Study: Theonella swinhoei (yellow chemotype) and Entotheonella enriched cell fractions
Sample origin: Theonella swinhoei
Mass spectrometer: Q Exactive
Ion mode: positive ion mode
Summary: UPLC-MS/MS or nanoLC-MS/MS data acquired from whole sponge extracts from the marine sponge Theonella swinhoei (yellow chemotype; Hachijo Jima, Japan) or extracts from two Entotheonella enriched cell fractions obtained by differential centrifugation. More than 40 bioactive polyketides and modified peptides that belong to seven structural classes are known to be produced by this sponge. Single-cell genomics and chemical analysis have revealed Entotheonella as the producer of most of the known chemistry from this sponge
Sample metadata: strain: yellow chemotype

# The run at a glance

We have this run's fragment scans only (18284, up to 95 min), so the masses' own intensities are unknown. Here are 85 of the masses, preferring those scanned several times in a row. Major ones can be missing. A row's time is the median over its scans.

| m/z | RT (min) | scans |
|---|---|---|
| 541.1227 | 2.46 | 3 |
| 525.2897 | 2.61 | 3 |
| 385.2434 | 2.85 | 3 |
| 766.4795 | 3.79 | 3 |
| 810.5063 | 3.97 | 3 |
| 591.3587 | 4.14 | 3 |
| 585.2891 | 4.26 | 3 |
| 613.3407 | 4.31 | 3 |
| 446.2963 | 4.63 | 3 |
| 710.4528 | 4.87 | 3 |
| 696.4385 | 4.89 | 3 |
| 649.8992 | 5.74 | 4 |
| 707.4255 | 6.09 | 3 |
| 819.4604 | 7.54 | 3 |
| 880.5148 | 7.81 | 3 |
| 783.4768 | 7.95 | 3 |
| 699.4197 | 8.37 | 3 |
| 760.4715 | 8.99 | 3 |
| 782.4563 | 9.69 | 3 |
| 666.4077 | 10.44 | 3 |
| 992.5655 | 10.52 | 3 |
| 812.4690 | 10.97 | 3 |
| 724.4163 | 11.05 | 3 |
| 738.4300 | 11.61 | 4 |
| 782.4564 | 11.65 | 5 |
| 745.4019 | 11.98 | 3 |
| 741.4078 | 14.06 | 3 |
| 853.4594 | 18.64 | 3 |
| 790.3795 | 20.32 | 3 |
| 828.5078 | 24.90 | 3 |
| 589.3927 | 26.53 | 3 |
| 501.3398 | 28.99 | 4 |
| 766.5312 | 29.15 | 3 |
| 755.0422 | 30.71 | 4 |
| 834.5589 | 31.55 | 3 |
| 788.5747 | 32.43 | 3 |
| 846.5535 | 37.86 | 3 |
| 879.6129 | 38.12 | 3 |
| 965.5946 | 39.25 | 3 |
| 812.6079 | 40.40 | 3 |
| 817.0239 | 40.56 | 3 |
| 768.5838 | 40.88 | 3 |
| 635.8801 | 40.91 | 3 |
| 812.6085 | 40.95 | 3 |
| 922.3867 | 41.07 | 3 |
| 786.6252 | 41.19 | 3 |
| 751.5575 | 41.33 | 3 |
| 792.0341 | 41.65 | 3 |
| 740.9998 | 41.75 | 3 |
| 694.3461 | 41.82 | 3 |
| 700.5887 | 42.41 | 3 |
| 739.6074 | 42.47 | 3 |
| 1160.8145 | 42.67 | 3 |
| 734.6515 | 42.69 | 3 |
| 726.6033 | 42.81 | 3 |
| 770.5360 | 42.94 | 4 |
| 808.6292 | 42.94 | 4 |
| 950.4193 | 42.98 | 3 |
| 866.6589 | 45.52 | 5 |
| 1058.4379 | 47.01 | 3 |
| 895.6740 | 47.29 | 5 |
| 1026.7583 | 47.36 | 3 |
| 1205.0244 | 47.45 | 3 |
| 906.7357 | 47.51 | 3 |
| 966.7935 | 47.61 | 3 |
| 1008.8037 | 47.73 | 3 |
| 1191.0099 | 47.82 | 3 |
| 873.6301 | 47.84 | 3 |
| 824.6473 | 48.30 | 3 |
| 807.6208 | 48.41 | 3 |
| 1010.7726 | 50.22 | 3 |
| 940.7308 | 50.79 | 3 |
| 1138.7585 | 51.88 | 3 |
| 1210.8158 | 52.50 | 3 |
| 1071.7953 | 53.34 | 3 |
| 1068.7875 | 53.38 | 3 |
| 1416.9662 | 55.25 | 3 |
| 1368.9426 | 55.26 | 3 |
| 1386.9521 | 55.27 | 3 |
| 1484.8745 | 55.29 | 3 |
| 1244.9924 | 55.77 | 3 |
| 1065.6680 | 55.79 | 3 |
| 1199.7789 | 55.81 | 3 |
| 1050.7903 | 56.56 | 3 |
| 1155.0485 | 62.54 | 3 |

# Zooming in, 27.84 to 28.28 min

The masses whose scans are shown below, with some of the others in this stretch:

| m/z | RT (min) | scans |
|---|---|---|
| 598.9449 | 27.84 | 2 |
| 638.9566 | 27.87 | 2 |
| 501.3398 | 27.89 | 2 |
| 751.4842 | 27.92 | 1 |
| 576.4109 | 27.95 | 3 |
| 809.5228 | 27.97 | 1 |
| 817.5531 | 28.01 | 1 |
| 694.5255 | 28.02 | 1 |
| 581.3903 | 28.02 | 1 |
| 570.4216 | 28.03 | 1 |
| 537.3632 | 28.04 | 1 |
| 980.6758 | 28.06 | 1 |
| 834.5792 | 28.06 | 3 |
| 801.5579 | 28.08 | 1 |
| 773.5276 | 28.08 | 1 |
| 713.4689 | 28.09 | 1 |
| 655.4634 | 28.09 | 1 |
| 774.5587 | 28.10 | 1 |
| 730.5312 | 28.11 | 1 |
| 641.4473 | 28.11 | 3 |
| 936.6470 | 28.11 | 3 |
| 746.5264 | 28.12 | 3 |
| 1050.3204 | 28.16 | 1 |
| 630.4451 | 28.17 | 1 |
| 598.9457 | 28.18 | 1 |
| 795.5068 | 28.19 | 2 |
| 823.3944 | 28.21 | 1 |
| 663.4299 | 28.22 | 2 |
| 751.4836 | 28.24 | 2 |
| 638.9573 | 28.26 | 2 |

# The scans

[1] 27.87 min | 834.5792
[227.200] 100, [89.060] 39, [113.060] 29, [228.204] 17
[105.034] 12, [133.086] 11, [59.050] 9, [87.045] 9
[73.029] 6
[M+NH4]+ of C40H80O16; probably CCCCCCCCCCCC(=O)OCCOCCOCCOCCOCCOCCOCCOCCOCCOCCOCCOCCOCCOCCO or a near isomer. (p = 0.71).
Assigned peaks: m/z 59.050 C3H7O+ | m/z 73.029 C3H5O2+ | m/z 87.045 C4H7O2+ | m/z 89.060 C4H9O2+ | m/z 105.034 C7H5O+ | m/z 113.060 C6H9O2+ | m/z 227.200 C14H27O2+

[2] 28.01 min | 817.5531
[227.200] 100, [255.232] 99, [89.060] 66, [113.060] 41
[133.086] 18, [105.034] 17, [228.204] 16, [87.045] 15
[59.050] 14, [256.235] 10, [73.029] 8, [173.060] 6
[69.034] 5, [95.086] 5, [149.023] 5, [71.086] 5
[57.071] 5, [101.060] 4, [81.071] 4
Small ions: 89.060 C4H9O2+, 87.045 C4H7O2+, 73.029 C3H5O2+, 59.050 C3H7O+. Often a marker: 89.060 (polyethylene glycol unit); isomers are possible.

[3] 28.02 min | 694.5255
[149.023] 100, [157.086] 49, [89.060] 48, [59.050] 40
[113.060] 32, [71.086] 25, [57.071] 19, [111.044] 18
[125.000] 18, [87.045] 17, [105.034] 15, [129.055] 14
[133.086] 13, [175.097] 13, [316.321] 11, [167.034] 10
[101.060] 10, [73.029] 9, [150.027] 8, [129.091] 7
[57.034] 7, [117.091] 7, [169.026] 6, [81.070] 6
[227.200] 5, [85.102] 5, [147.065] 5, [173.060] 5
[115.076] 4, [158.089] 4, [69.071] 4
Small ions: 89.060 C4H9O2+, 87.045 C4H7O2+, 85.102 C6H13+, 73.029 C3H5O2+, 71.086 C5H11+, 59.050 C3H7O+, 57.071 C4H9+, 57.034 C3H5O+. Often a marker: 89.060 (polyethylene glycol unit); isomers are possible.

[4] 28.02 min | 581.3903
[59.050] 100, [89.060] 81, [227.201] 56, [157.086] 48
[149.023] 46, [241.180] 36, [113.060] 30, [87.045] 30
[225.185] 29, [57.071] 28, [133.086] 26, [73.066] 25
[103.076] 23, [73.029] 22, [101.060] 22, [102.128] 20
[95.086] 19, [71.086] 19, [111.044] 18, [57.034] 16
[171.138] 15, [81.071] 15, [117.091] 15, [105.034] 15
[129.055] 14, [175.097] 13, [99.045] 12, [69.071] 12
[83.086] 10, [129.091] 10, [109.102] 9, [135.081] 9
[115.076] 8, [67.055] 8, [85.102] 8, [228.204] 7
Small ions: 102.128 C6H16N+, 89.060 C4H9O2+, 87.045 C4H7O2+, 85.102 C6H13+, 83.086 C6H11+, 81.071 C6H9+, 73.029 C3H5O2+, 71.086 C5H11+, 69.071 C5H9+, 67.055 C5H7+, 59.050 C3H7O+, 57.071 C4H9+, 57.034 C3H5O+. Often a marker: 89.060 (polyethylene glycol unit); isomers are possible.

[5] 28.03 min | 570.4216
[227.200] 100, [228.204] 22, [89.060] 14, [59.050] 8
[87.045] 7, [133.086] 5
[M+NH4]+ of C28H56O10; a weak lead is CCCCCCCCCCCC(=O)OCCOCCOCCOCCOCCOCCOCCOCCO or something close to it. (p = 0.60). Class: Fatty Acyls.
Assigned peaks: m/z 59.050 C3H7O+ | m/z 87.045 C4H7O2+ | m/z 89.060 C4H9O2+ | m/z 227.200 C14H27O2+

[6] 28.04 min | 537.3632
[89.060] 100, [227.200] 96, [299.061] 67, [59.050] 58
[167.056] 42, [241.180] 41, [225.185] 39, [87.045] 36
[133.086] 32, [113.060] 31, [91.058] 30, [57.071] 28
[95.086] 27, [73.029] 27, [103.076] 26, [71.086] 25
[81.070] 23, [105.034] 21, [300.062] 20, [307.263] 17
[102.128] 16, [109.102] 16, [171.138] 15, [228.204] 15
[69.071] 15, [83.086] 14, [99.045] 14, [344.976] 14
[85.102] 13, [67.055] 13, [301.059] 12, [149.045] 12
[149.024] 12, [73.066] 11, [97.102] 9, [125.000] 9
Small ions: 102.128 C6H16N+, 97.102 C7H13+, 89.060 C4H9O2+, 87.045 C4H7O2+, 85.102 C6H13+, 83.086 C6H11+, 81.070 C6H9+, 73.029 C3H5O2+, 71.086 C5H11+, 69.071 C5H9+, 67.055 C5H7+, 59.050 C3H7O+, 57.071 C4H9+. Often a marker: 89.060 (polyethylene glycol unit); isomers are possible.

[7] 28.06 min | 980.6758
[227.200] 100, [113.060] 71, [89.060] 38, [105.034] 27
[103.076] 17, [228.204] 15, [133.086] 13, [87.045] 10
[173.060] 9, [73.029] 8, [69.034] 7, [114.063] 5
Small ions: 89.060 C4H9O2+, 87.045 C4H7O2+, 73.029 C3H5O2+. Often a marker: 89.060 (polyethylene glycol unit); isomers are possible.

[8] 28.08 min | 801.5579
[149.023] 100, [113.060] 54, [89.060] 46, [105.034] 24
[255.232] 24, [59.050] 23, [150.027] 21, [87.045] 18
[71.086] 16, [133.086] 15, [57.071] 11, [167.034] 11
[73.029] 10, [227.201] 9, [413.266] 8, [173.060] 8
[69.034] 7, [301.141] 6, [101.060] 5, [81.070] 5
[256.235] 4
Small ions: 89.060 C4H9O2+, 87.045 C4H7O2+, 73.029 C3H5O2+, 71.086 C5H11+, 59.050 C3H7O+, 57.071 C4H9+. Often a marker: 89.060 (polyethylene glycol unit); isomers are possible.

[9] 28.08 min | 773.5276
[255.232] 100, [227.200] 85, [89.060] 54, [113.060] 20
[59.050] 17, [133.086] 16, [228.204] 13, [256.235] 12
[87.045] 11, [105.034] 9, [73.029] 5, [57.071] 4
Ion formula probably C38H77O15+. A better scan would help confirm this. (p = 0.67).
Assigned peaks: m/z 57.071 C4H9+ | m/z 59.050 C3H7O+ | m/z 73.029 C3H5O2+ | m/z 87.045 C4H7O2+ | m/z 89.060 C4H9O2+ | m/z 105.034 C7H5O+ | m/z 113.060 C6H9O2+ | m/z 227.200 C14H27O2+ | m/z 255.232 C16H31O2+
Chance of each structure for C38H76O15 [M+H]+: CCCCCCCCCCCC(=O)OCCOCCOCCOCCOCCOCCOCCOCCOCCOCCOCCOCCOCCO, p=0.45 | something else, p=0.55

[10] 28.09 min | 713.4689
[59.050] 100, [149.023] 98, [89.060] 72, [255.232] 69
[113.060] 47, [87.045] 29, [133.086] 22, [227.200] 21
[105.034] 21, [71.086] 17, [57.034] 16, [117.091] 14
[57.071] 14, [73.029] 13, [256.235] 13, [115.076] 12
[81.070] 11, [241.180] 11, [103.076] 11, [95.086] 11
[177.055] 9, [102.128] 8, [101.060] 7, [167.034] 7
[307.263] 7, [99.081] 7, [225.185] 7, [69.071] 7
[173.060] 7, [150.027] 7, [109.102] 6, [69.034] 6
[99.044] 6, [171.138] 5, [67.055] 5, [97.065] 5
Small ions: 102.128 C6H16N+, 89.060 C4H9O2+, 87.045 C4H7O2+, 81.070 C6H9+, 73.029 C3H5O2+, 71.086 C5H11+, 69.071 C5H9+, 59.050 C3H7O+, 57.071 C4H9+, 57.034 C3H5O+. Often a marker: 89.060 (polyethylene glycol unit); isomers are possible.

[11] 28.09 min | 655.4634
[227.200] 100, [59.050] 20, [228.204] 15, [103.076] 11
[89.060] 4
[M+H]+ of C33H66O12; a weak lead is CCCCCCCCCCCC(=O)OCCOCCOCCOCCOCCOCCOCCOCCOCCOCCOC or something close to it. (p = 0.57).
Assigned peaks: m/z 59.050 C3H7O+ | m/z 89.060 C4H9O2+ | m/z 103.076 C5H11O2+ | m/z 227.200 C14H27O2+

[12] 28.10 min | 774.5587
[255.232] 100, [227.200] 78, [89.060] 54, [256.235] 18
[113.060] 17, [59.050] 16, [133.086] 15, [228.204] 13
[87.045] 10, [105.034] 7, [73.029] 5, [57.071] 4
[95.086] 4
Ion C38H80NO14+, likely [M+NH4]+ of C38H76O14; structure open. (p = 0.93).
Assigned peaks: m/z 57.071 C4H9+ | m/z 59.050 C3H7O+ | m/z 73.029 C3H5O2+ | m/z 87.045 C4H7O2+ | m/z 89.060 C4H9O2+ | m/z 95.086 C7H11+ | m/z 105.034 C7H5O+ | m/z 113.060 C6H9O2+ | m/z 227.200 C14H27O2+ | m/z 255.232 C16H31O2+
Chance of each structure for C38H76O14 [M+NH4]+: CCCCCCCCCCCCCC(=O)OCCOCCOCCOCCOCCOCCOCCOCCOCCOCCOCCOCCO, p=0.46 | something else, p=0.54

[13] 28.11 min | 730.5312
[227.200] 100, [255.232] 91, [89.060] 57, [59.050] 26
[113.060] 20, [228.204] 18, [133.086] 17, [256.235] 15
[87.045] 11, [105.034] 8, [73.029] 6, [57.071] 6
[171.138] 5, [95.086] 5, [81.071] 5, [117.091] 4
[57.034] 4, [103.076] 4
[M+NH4]+ of C36H72O13; a weak lead is CCCCCCCCCCCCCC(=O)OCCOCCOCCOCCOCCOCCOCCOCCOCCOCCOCCO or something close to it. (p = 0.53).
Assigned peaks: m/z 57.034 C3H5O+ | m/z 57.071 C4H9+ | m/z 59.050 C3H7O+ | m/z 73.029 C3H5O2+ | m/z 81.071 C6H9+ | m/z 87.045 C4H7O2+ | m/z 89.060 C4H9O2+ | m/z 95.086 C7H11+ | m/z 103.076 C5H11O2+ | m/z 105.034 C7H5O+ | m/z 113.060 C6H9O2+ | m/z 117.091 C6H13O2+ | m/z 171.138 C10H19O2+ | m/z 227.200 C14H27O2+ | m/z 255.232 C16H31O2+

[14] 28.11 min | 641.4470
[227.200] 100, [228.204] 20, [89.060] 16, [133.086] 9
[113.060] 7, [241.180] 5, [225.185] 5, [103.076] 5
[M+H]+ of C32H64O12; a weak lead is CCCCCCCCCCCC(=O)OCCOCCOCCOCCOCCOCCOCCOCCOCCOCCO or something close to it. (p = 0.52). Class: Fatty Acyls.
Assigned peaks: m/z 89.060 C4H9O2+ | m/z 103.076 C5H11O2+ | m/z 113.060 C6H9O2+ | m/z 225.185 C14H25O2+ | m/z 227.200 C14H27O2+ | m/z 241.180 C14H25O3+
Chance of each structure for C32H64O12 [M+H]+: CCCCCCCCCCCC(=O)OCCOCCOCCOCCOCCOCCOCCOCCOCCOCCO, p=0.45 | something else, p=0.55

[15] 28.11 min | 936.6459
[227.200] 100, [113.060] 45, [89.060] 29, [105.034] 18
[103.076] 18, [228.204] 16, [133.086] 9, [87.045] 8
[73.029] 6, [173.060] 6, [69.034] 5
Small ions: 89.060 C4H9O2+, 87.045 C4H7O2+, 73.029 C3H5O2+. Often a marker: 89.060 (polyethylene glycol unit); isomers are possible.

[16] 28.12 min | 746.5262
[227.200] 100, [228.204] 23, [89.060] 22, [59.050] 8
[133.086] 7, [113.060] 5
[M+NH4]+ of C36H72O14; a weak lead is CCCCCCCCCCCC(=O)OCCOCCOCCOCCOCCOCCOCCOCCOCCOCCOCCOCCO or something close to it. (p = 0.52). Class: Fatty Acyls.
Assigned peaks: m/z 59.050 C3H7O+ | m/z 89.060 C4H9O2+ | m/z 113.060 C6H9O2+ | m/z 227.200 C14H27O2+
Chance of each structure for C36H72O14 [M+NH4]+: CCCCCCCCCCCC(=O)OCCOCCOCCOCCOCCOCCOCCOCCOCCOCCOCCOCCO, p=0.37 | something else, p=0.63

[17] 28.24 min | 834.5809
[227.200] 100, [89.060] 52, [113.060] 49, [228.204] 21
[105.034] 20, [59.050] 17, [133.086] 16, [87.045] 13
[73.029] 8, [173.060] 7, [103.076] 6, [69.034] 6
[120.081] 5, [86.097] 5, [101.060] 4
[M+NH4]+ of C40H80O16; probably CCCCCCCCCCCC(=O)OCCOCCOCCOCCOCCOCCOCCOCCOCCOCCOCCOCCOCCOCCO or a near isomer. (p = 0.71).
Assigned peaks: m/z 59.050 C3H7O+ | m/z 69.034 C4H5O+ | m/z 73.029 C3H5O2+ | m/z 87.045 C4H7O2+ | m/z 89.060 C4H9O2+ | m/z 101.060 C5H9O2+ | m/z 103.076 C5H11O2+ | m/z 105.034 C7H5O+ | m/z 113.060 C6H9O2+ | m/z 227.200 C14H27O2+

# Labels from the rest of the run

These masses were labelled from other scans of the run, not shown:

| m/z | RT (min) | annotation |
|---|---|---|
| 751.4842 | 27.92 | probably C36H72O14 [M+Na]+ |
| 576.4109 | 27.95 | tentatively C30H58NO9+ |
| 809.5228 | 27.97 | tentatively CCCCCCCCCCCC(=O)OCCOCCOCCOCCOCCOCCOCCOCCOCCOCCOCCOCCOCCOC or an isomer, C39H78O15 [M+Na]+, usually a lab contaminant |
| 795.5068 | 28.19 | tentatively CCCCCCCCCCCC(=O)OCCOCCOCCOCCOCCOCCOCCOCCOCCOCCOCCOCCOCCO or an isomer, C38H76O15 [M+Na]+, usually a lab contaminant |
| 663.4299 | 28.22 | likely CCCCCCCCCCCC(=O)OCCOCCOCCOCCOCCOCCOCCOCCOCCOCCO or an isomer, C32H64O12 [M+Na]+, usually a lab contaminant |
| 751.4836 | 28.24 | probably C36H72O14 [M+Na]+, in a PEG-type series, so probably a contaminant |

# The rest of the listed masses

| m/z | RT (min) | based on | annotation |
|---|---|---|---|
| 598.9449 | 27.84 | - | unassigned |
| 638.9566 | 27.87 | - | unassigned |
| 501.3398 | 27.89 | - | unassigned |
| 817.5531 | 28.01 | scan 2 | unassigned |
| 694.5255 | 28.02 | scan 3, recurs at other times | unassigned (perhaps background, or a peak's tail) |
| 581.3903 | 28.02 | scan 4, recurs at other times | unassigned (perhaps background, or a peak's tail) |
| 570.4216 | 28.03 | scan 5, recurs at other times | tentatively CCCCCCCCCCCC(=O)OCCOCCOCCOCCOCCOCCOCCOCCO or an isomer, C28H56O10 [M+NH4]+, usually a lab contaminant (perhaps background, or a peak's tail) |
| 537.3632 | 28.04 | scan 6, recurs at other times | unassigned (perhaps background, or a peak's tail) |
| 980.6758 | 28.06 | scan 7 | unassigned |
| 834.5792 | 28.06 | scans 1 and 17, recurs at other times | likely CCCCCCCCCCCC(=O)OCCOCCOCCOCCOCCOCCOCCOCCOCCOCCOCCOCCOCCOCCO or an isomer, C40H80O16 [M+NH4]+, usually a lab contaminant (perhaps background, or a peak's tail) |
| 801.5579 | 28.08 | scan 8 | unassigned |
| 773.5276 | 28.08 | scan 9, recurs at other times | tentatively C38H77O15+ (perhaps background, or a peak's tail) |
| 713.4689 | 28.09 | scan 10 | unassigned |
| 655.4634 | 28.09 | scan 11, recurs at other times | tentatively CCCCCCCCCCCC(=O)OCCOCCOCCOCCOCCOCCOCCOCCOCCOCCOC or an isomer, C33H66O12 [M+H]+, usually a lab contaminant (perhaps background, or a peak's tail) |
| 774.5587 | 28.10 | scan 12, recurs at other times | probably C38H76O14 [M+NH4]+ (perhaps background, or a peak's tail) |
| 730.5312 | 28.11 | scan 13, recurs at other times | tentatively CCCCCCCCCCCCCC(=O)OCCOCCOCCOCCOCCOCCOCCOCCOCCOCCOCCO or an isomer, C36H72O13 [M+NH4]+, usually a lab contaminant (perhaps background, or a peak's tail) |
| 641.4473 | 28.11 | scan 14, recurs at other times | tentatively CCCCCCCCCCCC(=O)OCCOCCOCCOCCOCCOCCOCCOCCOCCOCCO or an isomer, C32H64O12 [M+H]+, usually a lab contaminant (perhaps background, or a peak's tail) |
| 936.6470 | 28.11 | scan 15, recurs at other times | unassigned (perhaps background, or a peak's tail) |
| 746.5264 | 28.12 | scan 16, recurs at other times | tentatively CCCCCCCCCCCC(=O)OCCOCCOCCOCCOCCOCCOCCOCCOCCOCCOCCOCCO or an isomer, C36H72O14 [M+NH4]+, usually a lab contaminant (perhaps background, or a peak's tail) |
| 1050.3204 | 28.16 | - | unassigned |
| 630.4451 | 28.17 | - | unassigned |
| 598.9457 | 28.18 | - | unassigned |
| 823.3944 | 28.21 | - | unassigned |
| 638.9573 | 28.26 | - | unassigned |